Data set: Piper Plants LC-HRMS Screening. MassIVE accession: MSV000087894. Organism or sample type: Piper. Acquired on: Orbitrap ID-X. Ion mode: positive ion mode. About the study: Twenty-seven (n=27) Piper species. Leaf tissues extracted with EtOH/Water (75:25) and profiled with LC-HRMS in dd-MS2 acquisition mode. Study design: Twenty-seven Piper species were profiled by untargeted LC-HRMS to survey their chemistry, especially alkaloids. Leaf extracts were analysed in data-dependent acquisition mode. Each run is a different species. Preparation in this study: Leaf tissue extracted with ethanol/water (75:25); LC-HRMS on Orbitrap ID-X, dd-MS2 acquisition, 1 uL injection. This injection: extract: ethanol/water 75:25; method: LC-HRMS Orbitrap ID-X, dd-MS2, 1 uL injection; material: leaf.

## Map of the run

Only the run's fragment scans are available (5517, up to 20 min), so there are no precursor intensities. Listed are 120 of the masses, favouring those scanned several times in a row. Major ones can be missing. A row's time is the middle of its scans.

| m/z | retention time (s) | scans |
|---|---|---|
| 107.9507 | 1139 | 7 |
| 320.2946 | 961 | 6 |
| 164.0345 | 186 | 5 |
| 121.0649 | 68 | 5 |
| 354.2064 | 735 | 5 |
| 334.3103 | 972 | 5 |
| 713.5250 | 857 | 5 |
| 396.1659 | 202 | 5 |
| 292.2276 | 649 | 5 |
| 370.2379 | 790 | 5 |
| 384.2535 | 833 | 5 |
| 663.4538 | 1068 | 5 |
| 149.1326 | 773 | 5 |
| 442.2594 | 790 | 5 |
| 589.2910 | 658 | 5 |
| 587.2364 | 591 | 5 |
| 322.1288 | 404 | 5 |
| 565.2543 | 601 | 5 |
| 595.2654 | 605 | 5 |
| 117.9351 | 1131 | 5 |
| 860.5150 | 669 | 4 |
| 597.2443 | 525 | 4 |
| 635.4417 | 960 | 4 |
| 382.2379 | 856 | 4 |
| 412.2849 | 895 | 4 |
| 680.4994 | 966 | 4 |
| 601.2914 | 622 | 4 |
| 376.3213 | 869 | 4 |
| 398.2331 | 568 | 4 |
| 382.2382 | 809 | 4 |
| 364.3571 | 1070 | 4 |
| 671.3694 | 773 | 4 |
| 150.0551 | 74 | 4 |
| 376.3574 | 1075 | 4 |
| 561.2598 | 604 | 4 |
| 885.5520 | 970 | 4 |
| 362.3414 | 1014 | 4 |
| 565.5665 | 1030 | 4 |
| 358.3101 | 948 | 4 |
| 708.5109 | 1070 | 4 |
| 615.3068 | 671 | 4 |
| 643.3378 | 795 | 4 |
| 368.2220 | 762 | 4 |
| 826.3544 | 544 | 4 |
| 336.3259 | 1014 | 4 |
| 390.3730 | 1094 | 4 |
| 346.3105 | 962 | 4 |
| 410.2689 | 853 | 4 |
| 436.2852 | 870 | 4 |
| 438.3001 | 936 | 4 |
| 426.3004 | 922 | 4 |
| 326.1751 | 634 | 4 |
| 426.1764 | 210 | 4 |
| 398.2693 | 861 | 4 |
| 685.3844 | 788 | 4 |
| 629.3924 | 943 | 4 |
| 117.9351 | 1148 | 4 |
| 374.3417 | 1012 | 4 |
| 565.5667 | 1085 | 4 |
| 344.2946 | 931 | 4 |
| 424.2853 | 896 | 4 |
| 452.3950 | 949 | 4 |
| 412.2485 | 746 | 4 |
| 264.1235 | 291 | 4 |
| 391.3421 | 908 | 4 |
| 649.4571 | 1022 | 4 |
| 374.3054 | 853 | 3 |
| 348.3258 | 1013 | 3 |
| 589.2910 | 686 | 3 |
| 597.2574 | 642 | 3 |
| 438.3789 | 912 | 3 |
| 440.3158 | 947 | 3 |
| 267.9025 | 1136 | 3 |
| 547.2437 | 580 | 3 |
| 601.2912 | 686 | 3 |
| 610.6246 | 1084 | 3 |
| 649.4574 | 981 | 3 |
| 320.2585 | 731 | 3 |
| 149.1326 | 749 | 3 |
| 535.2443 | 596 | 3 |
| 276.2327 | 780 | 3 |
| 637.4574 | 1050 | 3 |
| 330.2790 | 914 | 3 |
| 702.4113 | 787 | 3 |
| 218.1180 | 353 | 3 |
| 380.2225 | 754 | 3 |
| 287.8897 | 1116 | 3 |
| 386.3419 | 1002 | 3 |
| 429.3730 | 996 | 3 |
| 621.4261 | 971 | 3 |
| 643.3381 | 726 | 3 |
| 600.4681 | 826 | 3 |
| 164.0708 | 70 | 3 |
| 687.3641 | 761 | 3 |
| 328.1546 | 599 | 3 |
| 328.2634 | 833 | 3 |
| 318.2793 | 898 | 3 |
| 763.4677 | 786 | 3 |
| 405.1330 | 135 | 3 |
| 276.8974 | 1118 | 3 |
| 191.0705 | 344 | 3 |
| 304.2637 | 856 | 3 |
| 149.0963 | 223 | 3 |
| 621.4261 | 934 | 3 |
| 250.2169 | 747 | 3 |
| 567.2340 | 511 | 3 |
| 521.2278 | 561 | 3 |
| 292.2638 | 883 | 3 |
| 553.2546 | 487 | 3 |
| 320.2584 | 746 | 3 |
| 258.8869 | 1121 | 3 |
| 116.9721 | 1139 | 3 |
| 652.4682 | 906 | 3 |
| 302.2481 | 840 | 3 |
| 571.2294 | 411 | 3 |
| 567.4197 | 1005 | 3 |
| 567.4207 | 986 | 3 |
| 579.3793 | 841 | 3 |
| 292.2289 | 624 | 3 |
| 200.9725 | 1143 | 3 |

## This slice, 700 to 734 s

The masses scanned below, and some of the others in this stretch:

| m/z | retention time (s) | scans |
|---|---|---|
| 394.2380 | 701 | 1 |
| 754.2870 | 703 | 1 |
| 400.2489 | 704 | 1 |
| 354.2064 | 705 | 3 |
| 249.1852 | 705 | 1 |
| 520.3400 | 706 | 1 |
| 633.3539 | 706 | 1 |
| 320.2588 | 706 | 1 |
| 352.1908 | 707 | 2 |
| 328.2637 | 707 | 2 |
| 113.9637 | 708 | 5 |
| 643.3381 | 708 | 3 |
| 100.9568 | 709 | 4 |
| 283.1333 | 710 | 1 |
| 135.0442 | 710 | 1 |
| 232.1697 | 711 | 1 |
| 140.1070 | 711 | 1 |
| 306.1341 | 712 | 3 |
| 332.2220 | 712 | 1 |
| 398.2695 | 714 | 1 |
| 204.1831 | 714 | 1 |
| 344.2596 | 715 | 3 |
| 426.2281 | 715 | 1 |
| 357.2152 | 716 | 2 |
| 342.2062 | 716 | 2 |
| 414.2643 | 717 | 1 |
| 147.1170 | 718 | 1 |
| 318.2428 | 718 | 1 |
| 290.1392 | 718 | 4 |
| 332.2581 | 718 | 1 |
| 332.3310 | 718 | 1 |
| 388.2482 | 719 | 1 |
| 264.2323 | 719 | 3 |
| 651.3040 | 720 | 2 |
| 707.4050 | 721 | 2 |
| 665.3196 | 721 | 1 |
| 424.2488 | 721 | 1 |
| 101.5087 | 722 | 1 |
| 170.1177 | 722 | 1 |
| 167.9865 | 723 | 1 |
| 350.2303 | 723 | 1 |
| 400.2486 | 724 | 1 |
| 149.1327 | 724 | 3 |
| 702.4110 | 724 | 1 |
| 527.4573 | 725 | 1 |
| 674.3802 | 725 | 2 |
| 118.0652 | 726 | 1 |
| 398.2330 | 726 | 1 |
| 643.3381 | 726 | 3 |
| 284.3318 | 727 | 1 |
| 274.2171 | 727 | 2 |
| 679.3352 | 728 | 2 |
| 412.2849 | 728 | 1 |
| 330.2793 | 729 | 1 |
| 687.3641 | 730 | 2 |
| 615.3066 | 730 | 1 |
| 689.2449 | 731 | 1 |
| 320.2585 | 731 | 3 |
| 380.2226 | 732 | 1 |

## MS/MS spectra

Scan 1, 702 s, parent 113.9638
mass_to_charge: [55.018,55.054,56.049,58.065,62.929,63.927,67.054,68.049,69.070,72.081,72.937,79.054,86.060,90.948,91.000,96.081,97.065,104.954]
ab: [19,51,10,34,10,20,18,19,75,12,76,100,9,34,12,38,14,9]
Formula: undetermined. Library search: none.

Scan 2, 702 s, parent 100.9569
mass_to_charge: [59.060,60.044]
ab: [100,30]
Formula: undetermined. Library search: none.

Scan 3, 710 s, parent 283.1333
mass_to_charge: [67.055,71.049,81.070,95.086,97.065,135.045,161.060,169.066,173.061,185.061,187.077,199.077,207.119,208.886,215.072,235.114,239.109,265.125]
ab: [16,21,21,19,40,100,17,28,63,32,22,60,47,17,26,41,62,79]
Small ions: 97.065 C6H9O+, 95.086 C7H11+, 81.070 C6H9+, 71.049 C4H7O+, 67.055 C5H7+. Formula: undetermined. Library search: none.

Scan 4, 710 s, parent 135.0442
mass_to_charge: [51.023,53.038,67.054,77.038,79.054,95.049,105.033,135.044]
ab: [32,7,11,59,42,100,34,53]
Ion formula C8H7O2+; adduct and structure open.
Peak formulas, by exact mass: 135.044: precursor; 105.033: C7H5O+ loss of CH2O; 79.054: C6H7+ loss of C2O2; 77.038: C6H5+ loss of C2H2O2; 53.038: C4H5+ loss of C4H2O2; 51.023: C4H3+ loss of C4H4O2

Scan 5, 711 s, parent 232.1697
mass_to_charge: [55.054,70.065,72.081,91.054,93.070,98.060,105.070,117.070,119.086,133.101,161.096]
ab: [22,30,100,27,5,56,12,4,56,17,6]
Ion formula C15H22NO+; adduct and structure open.
Peak formulas, by exact mass: 161.096: C11H13O+ loss of C4H9N; 133.101: C10H13+ loss of C5H9NO; 119.086: C9H11+ loss of C6H11NO; 117.070: C9H9+ loss of C6H13NO; 105.070: C8H9+ loss of C7H13NO; 98.060: C5H8NO+ loss of C10H14; 93.070: C7H9+ loss of C8H13NO; 91.054: C7H7+ loss of C8H15NO; 72.081: C4H10N+ loss of C11H12O; 70.065: C4H8N+ loss of C11H14O; 55.054: C4H7+ loss of C11H15NO

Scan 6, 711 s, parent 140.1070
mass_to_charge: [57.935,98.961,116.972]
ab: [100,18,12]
Best ion formula, uncertain: C8H14NO+. Much of the strong signal is not assigned to this ion.

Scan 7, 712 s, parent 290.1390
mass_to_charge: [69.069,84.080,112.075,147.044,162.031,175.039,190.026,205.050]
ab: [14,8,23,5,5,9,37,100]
Ion formula C16H20NO4+; adduct and structure open.
Peak formulas, by exact mass: 205.050: C11H9O4+ loss of C5H11N; 190.026: C10H6O4+•; 175.039: C10H7O3+ loss of C6H13NO; 147.044: C9H7O2+ loss of C7H13NO2; 112.075: C6H10NO+ loss of C10H10O3; 84.080: C5H10N+; 69.069: C5H9+

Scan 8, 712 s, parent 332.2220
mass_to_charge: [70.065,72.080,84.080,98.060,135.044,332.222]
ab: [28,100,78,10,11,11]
Ion formula C20H30NO3+; adduct and structure open. Class: Benzodioxoles.
Peak formulas, by exact mass: 332.222: precursor; 135.044: C8H7O2+ loss of C12H23NO; 98.060: C5H8NO+; 84.080: C5H10N+; 72.080: C4H10N+; 70.065: C4H8N+

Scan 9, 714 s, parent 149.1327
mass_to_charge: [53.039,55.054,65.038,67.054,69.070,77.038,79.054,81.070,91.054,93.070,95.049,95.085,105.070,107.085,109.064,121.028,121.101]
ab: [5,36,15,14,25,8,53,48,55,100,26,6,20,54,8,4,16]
Ion formula C11H17+; adduct and structure open.
Peak formulas, by exact mass: 121.101: C9H13+ loss of C2H4; 107.085: C8H11+ loss of C3H6; 105.070: C8H9+ loss of C3H8; 95.085: C7H11+ loss of C4H6; 93.070: C7H9+ loss of C4H8; 91.054: C7H7+ loss of C4H10; 81.070: C6H9+ loss of C5H8; 79.054: C6H7+ loss of C5H10; 77.038: C6H5+ loss of C5H12; 69.070: C5H9+ loss of C6H8; 67.054: C5H7+ loss of C6H10; 65.038: C5H5+ loss of C6H12; 55.054: C4H7+ loss of C7H10; 53.039: C4H5+ loss of C7H12

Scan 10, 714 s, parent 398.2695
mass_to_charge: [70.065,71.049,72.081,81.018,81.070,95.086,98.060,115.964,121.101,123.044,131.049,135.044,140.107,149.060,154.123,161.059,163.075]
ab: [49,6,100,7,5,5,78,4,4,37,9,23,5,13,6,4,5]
Best ion formula, uncertain: C25H36NO3+.
Peak formulas, by exact mass: 163.075: C10H11O2+; 161.059: C10H9O2+; 154.123: C9H16NO+; 149.060: C9H9O2+; 140.107: C8H14NO+; 135.044: C8H7O2+; 131.049: C9H7O+; 123.044: C7H7O2+; 121.101: C9H13+; 98.060: C5H8NO+; 95.086: C7H11+; 81.070: C6H9+; 72.081: C4H10N+; 71.049: C4H7O+; 70.065: C4H8N+

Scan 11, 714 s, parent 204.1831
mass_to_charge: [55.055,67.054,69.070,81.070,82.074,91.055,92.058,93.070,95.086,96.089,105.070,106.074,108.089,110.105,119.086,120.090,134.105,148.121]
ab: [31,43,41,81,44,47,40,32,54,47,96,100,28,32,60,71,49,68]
Ion formula C15H23+; adduct and structure open. The selected precursor is its M+1 isotope peak.

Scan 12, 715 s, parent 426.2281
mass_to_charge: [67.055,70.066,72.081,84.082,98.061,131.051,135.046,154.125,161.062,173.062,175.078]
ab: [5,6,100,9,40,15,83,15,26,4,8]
Best ion formula, uncertain: C25H32NO5+. A better scan would help confirm this.

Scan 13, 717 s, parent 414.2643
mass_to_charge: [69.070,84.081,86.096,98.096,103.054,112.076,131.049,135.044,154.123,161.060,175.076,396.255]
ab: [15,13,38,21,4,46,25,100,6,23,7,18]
Ion formula C25H36NO4+; adduct and structure open.
Peak formulas, by exact mass: 396.255: C25H34NO3+ loss of H2O; 175.076: C11H11O2+; 161.060: C10H9O2+; 154.123: C9H16NO+; 135.044: C8H7O2+; 131.049: C9H7O+; 112.076: C6H10NO+; 103.054: C8H7+; 98.096: C6H12N+; 86.096: C5H12N+; 84.081: C5H10N+; 69.070: C5H9+

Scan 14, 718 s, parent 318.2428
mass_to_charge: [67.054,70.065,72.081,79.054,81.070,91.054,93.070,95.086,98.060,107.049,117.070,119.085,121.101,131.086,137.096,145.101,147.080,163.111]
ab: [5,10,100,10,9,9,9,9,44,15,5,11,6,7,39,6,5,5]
Ion C20H32NO2+, likely [M+H]+ of C20H31NO2; structure open.
Peak formulas, by exact mass: 163.111: C11H15O+ loss of C9H17NO; 147.080: C10H11O+ loss of C10H21NO; 145.101: C11H13+ loss of C9H19NO2; 137.096: C9H13O+ loss of C11H19NO; 131.086: C10H11+ loss of C10H21NO2; 121.101: C9H13+ loss of C11H19NO2; 119.085: C9H11+ loss of C11H21NO2; 117.070: C9H9+; 107.049: C7H7O+; 98.060: C5H8NO+; 95.086: C7H11+; 93.070: C7H9+; 91.054: C7H7+; 81.070: C6H9+; 79.054: C6H7+; 72.081: C4H10N+; 70.065: C4H8N+; 67.054: C5H7+

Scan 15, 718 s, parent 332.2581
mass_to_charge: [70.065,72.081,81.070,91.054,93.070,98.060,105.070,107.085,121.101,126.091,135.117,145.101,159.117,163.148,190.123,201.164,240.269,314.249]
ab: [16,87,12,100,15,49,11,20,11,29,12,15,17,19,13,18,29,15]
Ion formula C21H34NO2+; adduct and structure open.
Peak formulas, by exact mass: 201.164: C15H21+ loss of C6H13NO2; 190.123: C12H16NO+ loss of C9H18O; 163.148: C12H19+ loss of C9H15NO2; 159.117: C12H15+ loss of C9H19NO2; 145.101: C11H13+ loss of C10H21NO2; 135.117: C10H15+ loss of C11H19NO2; 126.091: C7H12NO+; 121.101: C9H13+; 107.085: C8H11+; 105.070: C8H9+; 98.060: C5H8NO+; 93.070: C7H9+; 91.054: C7H7+; 81.070: C6H9+; 72.081: C4H10N+; 70.065: C4H8N+

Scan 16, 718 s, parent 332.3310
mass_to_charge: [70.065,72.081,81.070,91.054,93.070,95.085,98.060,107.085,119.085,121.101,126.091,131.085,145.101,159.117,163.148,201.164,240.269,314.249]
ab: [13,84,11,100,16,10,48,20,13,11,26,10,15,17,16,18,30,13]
[M]+ of C23H42N; a weak lead is Benzyl-dimethyl-tetradecylammonium, CCCCCCCCCCCCCC[N+](C)(C)Cc1ccccc1 or something close to it.
Peak formulas, by exact mass: 240.269: C16H34N+ loss of C7H8; 163.148: C12H19+ loss of C11H23N; 159.117: C12H15+; 145.101: C11H13+; 131.085: C10H11+; 121.101: C9H13+; 119.085: C9H11+; 107.085: C8H11+; 95.085: C7H11+; 93.070: C7H9+; 91.054: C7H7+; 81.070: C6H9+; 72.081: C4H10N+; 70.065: C4H8N+

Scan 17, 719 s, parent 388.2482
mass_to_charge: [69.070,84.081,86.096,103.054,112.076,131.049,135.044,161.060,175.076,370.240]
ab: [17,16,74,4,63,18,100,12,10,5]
Ion C23H34NO4+, likely [M+H]+ of C23H33NO4; structure open. Class: Benzodioxoles.
Peak formulas, by exact mass: 175.076: C11H11O2+; 161.060: C10H9O2+; 135.044: C8H7O2+; 131.049: C9H7O+; 112.076: C6H10NO+; 103.054: C8H7+; 86.096: C5H12N+; 84.081: C5H10N+; 69.070: C5H9+

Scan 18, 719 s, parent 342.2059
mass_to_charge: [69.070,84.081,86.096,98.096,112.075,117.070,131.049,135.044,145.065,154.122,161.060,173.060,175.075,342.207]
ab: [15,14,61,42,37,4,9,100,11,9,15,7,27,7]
[M+H]+, C21H27NO3, O=C(C=CCCCCC=Cc1ccc2c(c1)OCO2)N1CCCCC1, Pipernonaline [level 2] Regioisomers cannot be ruled out by MS2. Class: Organoheterocyclic compounds > Benzodioxoles.
Peak formulas, by exact mass: 342.207: precursor; 175.075: C11H11O2+ (piece *CCC=Cc1ccc2c(c1)OCO2); 173.060: C11H9O2+ loss of C10H19NO; 161.060: C10H9O2+ (piece *CC=Cc1ccc2c(c1)OCO2); 154.122: C9H16NO+ (piece *CC=CC(=O)N1CCCCC1); 145.065: C10H9O+ loss of C11H19NO2; 135.044: C8H7O2+; 131.049: C9H7O+; 112.075: C6H10NO+ (piece *C(=O)N1CCCCC1); 98.096: C6H12N+; 86.096: C5H12N+ (piece *N1CCCCC1); 84.081: C5H10N+ tetrahydropyridinium (piperidine type); 69.070: C5H9+

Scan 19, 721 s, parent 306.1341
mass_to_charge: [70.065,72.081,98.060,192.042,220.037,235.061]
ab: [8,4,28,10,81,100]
Ion formula C16H20NO5+; adduct and structure open.
Peak formulas, by exact mass: 235.061: C12H11O5+ loss of C4H9N; 220.037: C11H8O5+•; 98.060: C5H8NO+; 72.081: C4H10N+; 70.065: C4H8N+

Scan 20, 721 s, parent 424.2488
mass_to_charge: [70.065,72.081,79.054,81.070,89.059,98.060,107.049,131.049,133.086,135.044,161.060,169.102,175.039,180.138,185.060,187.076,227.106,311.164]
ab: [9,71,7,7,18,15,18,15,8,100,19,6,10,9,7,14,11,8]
Best ion formula, uncertain: C26H34NO4+.
Peak formulas, by exact mass: 311.164: C20H23O3+ loss of C6H11NO; 227.106: C15H15O2+ loss of C11H19NO2; 187.076: C12H11O2+; 185.060: C12H9O2+; 180.138: C11H18NO+; 175.039: C10H7O3+; 169.102: C13H13+; 161.060: C10H9O2+; 135.044: C8H7O2+; 131.049: C9H7O+; 107.049: C7H7O+; 98.060: C5H8NO+; 81.070: C6H9+; 79.054: C6H7+; 72.081: C4H10N+; 70.065: C4H8N+

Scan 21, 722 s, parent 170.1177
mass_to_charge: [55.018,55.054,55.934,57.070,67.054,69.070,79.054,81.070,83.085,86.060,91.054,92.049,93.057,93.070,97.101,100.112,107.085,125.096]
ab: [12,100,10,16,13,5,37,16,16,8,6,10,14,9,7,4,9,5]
Ion formula C9H16NO2+; adduct and structure open.
Peak formulas, by exact mass: 125.096: C8H13O+ loss of CH3NO; 107.085: C8H11+ loss of CH5NO2; 100.112: C6H14N+ loss of C3H2O2; 97.101: C7H13+ loss of C2H3NO2; 93.070: C7H9+ loss of C2H7NO2; 93.057: C6H7N+•; 92.049: C6H6N+; 91.054: C7H7+; 86.060: C4H8NO+ loss of C5H8O; 83.085: C6H11+ loss of C3H5NO2; 81.070: C6H9+ loss of C3H7NO2; 79.054: C6H7+ loss of C3H9NO2; 69.070: C5H9+ loss of C4H7NO2; 67.054: C5H7+ loss of C4H9NO2; 57.070: C4H9+ loss of C5H7NO2; 55.054: C4H7+ loss of C5H9NO2; 55.018: C3H3O+ loss of C6H13NO

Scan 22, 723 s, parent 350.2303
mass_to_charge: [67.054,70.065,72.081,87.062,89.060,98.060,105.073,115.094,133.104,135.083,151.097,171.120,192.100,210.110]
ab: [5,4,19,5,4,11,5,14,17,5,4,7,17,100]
Best ion formula, uncertain: C18H33NNaO4+.
Peak formulas, by exact mass: 210.110: C9H17NNaO3+ loss of C9H16O; 192.100: C9H15NNaO2+ loss of C9H18O2; 151.097: C6H15O4+ loss of C12H18NNa; 98.060: C5H8NO+; 72.081: C4H10N+; 70.065: C4H8N+; 67.054: C5H7+

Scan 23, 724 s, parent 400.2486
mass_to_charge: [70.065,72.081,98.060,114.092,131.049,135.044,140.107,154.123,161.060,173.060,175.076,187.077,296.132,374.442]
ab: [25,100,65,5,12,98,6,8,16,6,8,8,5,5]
Ion C24H34NO4+, likely [M+H]+ of C24H33NO4; structure open.
Peak formulas, by exact mass: 175.076: C11H11O2+; 173.060: C11H9O2+; 161.060: C10H9O2+; 154.123: C9H16NO+; 140.107: C8H14NO+; 135.044: C8H7O2+; 131.049: C9H7O+; 114.092: C6H12NO+; 98.060: C5H8NO+; 72.081: C4H10N+; 70.065: C4H8N+

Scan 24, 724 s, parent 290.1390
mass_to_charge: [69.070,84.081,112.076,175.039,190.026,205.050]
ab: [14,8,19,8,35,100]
Ion formula C16H20NO4+; adduct and structure open.
Peak formulas, by exact mass: 205.050: C11H9O4+ loss of C5H11N; 190.026: C10H6O4+•; 175.039: C10H7O3+ loss of C6H13NO; 112.076: C6H10NO+ loss of C10H10O3; 84.081: C5H10N+; 69.070: C5H9+

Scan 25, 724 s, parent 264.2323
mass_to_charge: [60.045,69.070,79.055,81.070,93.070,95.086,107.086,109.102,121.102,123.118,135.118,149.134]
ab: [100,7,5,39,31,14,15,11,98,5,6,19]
Ion formula C17H30NO+; adduct and structure open. Class: Prenol lipids.
Peak formulas, by exact mass: 123.118: C9H15+ loss of C8H15NO; 121.102: C9H13+ loss of C8H17NO; 109.102: C8H13+ loss of C9H17NO; 107.086: C8H11+ loss of C9H19NO; 95.086: C7H11+ loss of C10H19NO; 93.070: C7H9+ loss of C10H21NO; 81.070: C6H9+ loss of C11H21NO; 79.055: C6H7+ loss of C11H23NO; 69.070: C5H9+ loss of C12H21NO; 60.045: C2H6NO+
Chance of each structure for C17H29NO [M+H]+: CC(=O)NC1(C)CCC(C(C)=CC=CC(C)C)CC1 (0.16); CC(=O)NC(C)(CCC=C(C)C)C1CC=C(C)CC1 (in silico) (0.06); CC(=O)NC12CCCC(C)(CCC3C1CC3(C)C)C2 (0.04); other (0.74)

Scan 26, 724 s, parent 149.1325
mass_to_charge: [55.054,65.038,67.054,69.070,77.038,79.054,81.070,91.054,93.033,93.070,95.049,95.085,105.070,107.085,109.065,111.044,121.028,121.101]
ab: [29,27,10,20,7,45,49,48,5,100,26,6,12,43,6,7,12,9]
Ion formula C11H17+; adduct and structure open.
Peak formulas, by exact mass: 121.101: C9H13+ loss of C2H4; 107.085: C8H11+ loss of C3H6; 105.070: C8H9+ loss of C3H8; 95.085: C7H11+ loss of C4H6; 93.070: C7H9+ loss of C4H8; 91.054: C7H7+ loss of C4H10; 81.070: C6H9+ loss of C5H8; 79.054: C6H7+ loss of C5H10; 77.038: C6H5+ loss of C5H12; 69.070: C5H9+ loss of C6H8; 67.054: C5H7+ loss of C6H10; 65.038: C5H5+ loss of C6H12; 55.054: C4H7+ loss of C7H10

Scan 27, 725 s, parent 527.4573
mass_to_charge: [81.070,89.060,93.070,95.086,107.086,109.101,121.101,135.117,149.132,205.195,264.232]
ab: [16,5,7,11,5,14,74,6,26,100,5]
Best ion formula, uncertain: C34H59N2O2+.
Peak formulas, by exact mass: 264.232: C17H30NO+; 205.195: C15H25+; 149.132: C11H17+; 135.117: C10H15+; 121.101: C9H13+; 109.101: C8H13+; 107.086: C8H11+; 95.086: C7H11+; 93.070: C7H9+; 81.070: C6H9+
Chance of each structure for C17H29NO [2M+H]+: CC(=O)NC1(C)CCC(C(C)=CC=CC(C)C)CC1 (0.06); CC(=O)NC12CCCC(C)(CCC3C1CC3(C)C)C2 (0.04); other (0.90)

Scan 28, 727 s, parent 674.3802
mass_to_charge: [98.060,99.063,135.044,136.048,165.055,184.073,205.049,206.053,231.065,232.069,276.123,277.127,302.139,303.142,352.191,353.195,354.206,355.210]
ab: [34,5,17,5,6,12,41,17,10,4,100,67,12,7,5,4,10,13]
Tentatively CNC1C=CC2C(CC=CC2c2cc(C3CCC4C(O)CC(c5c(CO)c(O)c(O)c(OC)c5CC5=CN=CC5)OC4C3)ccc2O)C1 (C39H48N2O7, [M+NH4]+). This ion alone may not settle the call.
Peak formulas, by exact mass: 355.210: C17H29N3O5+•; 354.206: C22H28NO3+; 353.195: C19H29O6+; 352.191: C22H26NO3+; 302.139: C17H20NO4+; 276.123: C15H18NO4+; 231.065: C13H11O4+; 205.049: C11H9O4+; 165.055: C9H9O3+; 135.044: C8H7O2+; 98.060: C5H8NO+

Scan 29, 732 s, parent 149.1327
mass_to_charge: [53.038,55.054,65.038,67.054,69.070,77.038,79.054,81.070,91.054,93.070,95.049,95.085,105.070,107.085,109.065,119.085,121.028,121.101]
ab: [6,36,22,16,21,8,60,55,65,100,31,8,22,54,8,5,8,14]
Ion formula C11H17+; adduct and structure open.
Peak formulas, by exact mass: 121.101: C9H13+ loss of C2H4; 119.085: C9H11+ loss of C2H6; 107.085: C8H11+ loss of C3H6; 105.070: C8H9+ loss of C3H8; 95.085: C7H11+ loss of C4H6; 93.070: C7H9+ loss of C4H8; 91.054: C7H7+ loss of C4H10; 81.070: C6H9+ loss of C5H8; 79.054: C6H7+ loss of C5H10; 77.038: C6H5+ loss of C5H12; 69.070: C5H9+ loss of C6H8; 67.054: C5H7+ loss of C6H10; 65.038: C5H5+ loss of C6H12; 55.054: C4H7+ loss of C7H10; 53.038: C4H5+ loss of C7H12

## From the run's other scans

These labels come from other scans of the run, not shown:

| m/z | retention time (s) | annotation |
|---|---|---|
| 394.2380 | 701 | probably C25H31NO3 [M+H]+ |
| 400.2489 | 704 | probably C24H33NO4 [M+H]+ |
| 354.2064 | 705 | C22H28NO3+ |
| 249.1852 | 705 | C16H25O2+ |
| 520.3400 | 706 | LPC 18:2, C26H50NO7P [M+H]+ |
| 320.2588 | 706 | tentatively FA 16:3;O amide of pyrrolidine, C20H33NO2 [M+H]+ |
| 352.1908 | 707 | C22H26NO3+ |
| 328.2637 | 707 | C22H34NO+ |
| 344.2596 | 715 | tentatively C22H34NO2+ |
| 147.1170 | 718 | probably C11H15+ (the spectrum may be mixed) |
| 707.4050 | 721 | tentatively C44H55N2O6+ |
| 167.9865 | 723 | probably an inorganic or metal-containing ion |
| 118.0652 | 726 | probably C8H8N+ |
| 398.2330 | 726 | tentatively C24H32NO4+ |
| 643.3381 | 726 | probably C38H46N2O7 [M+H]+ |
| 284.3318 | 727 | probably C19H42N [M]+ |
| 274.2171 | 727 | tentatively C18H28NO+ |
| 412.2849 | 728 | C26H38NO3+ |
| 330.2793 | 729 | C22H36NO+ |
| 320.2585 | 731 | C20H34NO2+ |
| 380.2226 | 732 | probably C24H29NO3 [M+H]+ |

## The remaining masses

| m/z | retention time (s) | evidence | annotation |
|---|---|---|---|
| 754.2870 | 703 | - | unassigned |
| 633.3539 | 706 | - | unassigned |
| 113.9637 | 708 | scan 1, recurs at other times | unassigned (perhaps background, or a peak's tail) |
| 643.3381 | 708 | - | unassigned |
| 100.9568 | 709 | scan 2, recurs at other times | unassigned (perhaps background, or a peak's tail) |
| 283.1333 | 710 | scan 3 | unassigned |
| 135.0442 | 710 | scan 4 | C8H7O2+ |
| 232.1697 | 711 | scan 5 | C15H22NO+ |
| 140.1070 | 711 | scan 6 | tentatively C8H14NO+ (the spectrum may be mixed) |
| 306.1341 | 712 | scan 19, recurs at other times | C16H20NO5+ (perhaps background, or a peak's tail) |
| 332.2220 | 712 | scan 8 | C20H30NO3+ |
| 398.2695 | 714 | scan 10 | tentatively C25H36NO3+ |
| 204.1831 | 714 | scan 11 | perhaps an isotope peak of C15H23+ |
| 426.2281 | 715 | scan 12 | tentatively C25H32NO5+ |
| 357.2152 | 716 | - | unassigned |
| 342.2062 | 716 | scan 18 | putatively Pipernonaline, C21H27NO3 [M+H]+ |
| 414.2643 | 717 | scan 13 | C25H36NO4+ |
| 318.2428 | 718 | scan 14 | probably C20H31NO2 [M+H]+ |
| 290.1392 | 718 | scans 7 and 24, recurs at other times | C16H20NO4+ (perhaps background, or a peak's tail) |
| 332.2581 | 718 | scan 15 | C21H34NO2+ |
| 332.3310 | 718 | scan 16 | tentatively Benzyl-dimethyl-tetradecylammonium or an isomer, C23H42N [M]+, usually a lab contaminant |
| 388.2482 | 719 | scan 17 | probably C23H33NO4 [M+H]+ |
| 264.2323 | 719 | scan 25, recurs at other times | C17H30NO+ (perhaps background, or a peak's tail) |
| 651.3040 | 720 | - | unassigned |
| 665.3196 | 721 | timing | probably [M+Na]+ of the molecule that gives 643.3381 (C38H46N2O7) |
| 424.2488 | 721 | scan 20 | tentatively C26H34NO4+ |
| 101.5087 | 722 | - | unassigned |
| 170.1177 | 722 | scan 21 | C9H16NO2+ |
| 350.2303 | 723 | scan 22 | tentatively C18H33NNaO4+ |
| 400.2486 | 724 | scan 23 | probably C24H33NO4 [M+H]+ |
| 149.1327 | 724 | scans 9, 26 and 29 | C11H17+ |
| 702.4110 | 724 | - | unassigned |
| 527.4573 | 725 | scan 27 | tentatively C34H59N2O2+ |
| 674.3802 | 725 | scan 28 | tentatively CNC1C=CC2C(CC=CC2c2cc(C3CCC4C(O)CC(c5c(CO)c(O)c(O)c(OC)c5CC5=CN=CC5)OC4C3)ccc2O)C1, C39H48N2O7 [M+NH4]+ |
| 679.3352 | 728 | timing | probably [M+Na]+ of the molecule that gives 674.3802 (C39H48N2O7) |
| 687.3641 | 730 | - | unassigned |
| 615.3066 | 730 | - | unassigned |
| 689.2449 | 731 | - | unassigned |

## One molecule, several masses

- At 725 s, 2 masses probably come from one molecule, tentatively CNC1C=CC2C(CC=CC2c2cc(C3CCC4C(O)CC(c5c(CO)c(O)c(O)c(OC)c5CC5=CN=CC5)OC4C3)ccc2O)C1 (C39H48N2O7): 674.3802 [M+NH4]+ and 679.3352 [M+Na]+.
- At 726 s, 2 masses probably come from one molecule, C38H46N2O7: 643.3381 [M+H]+ and 665.3196 [M+Na]+.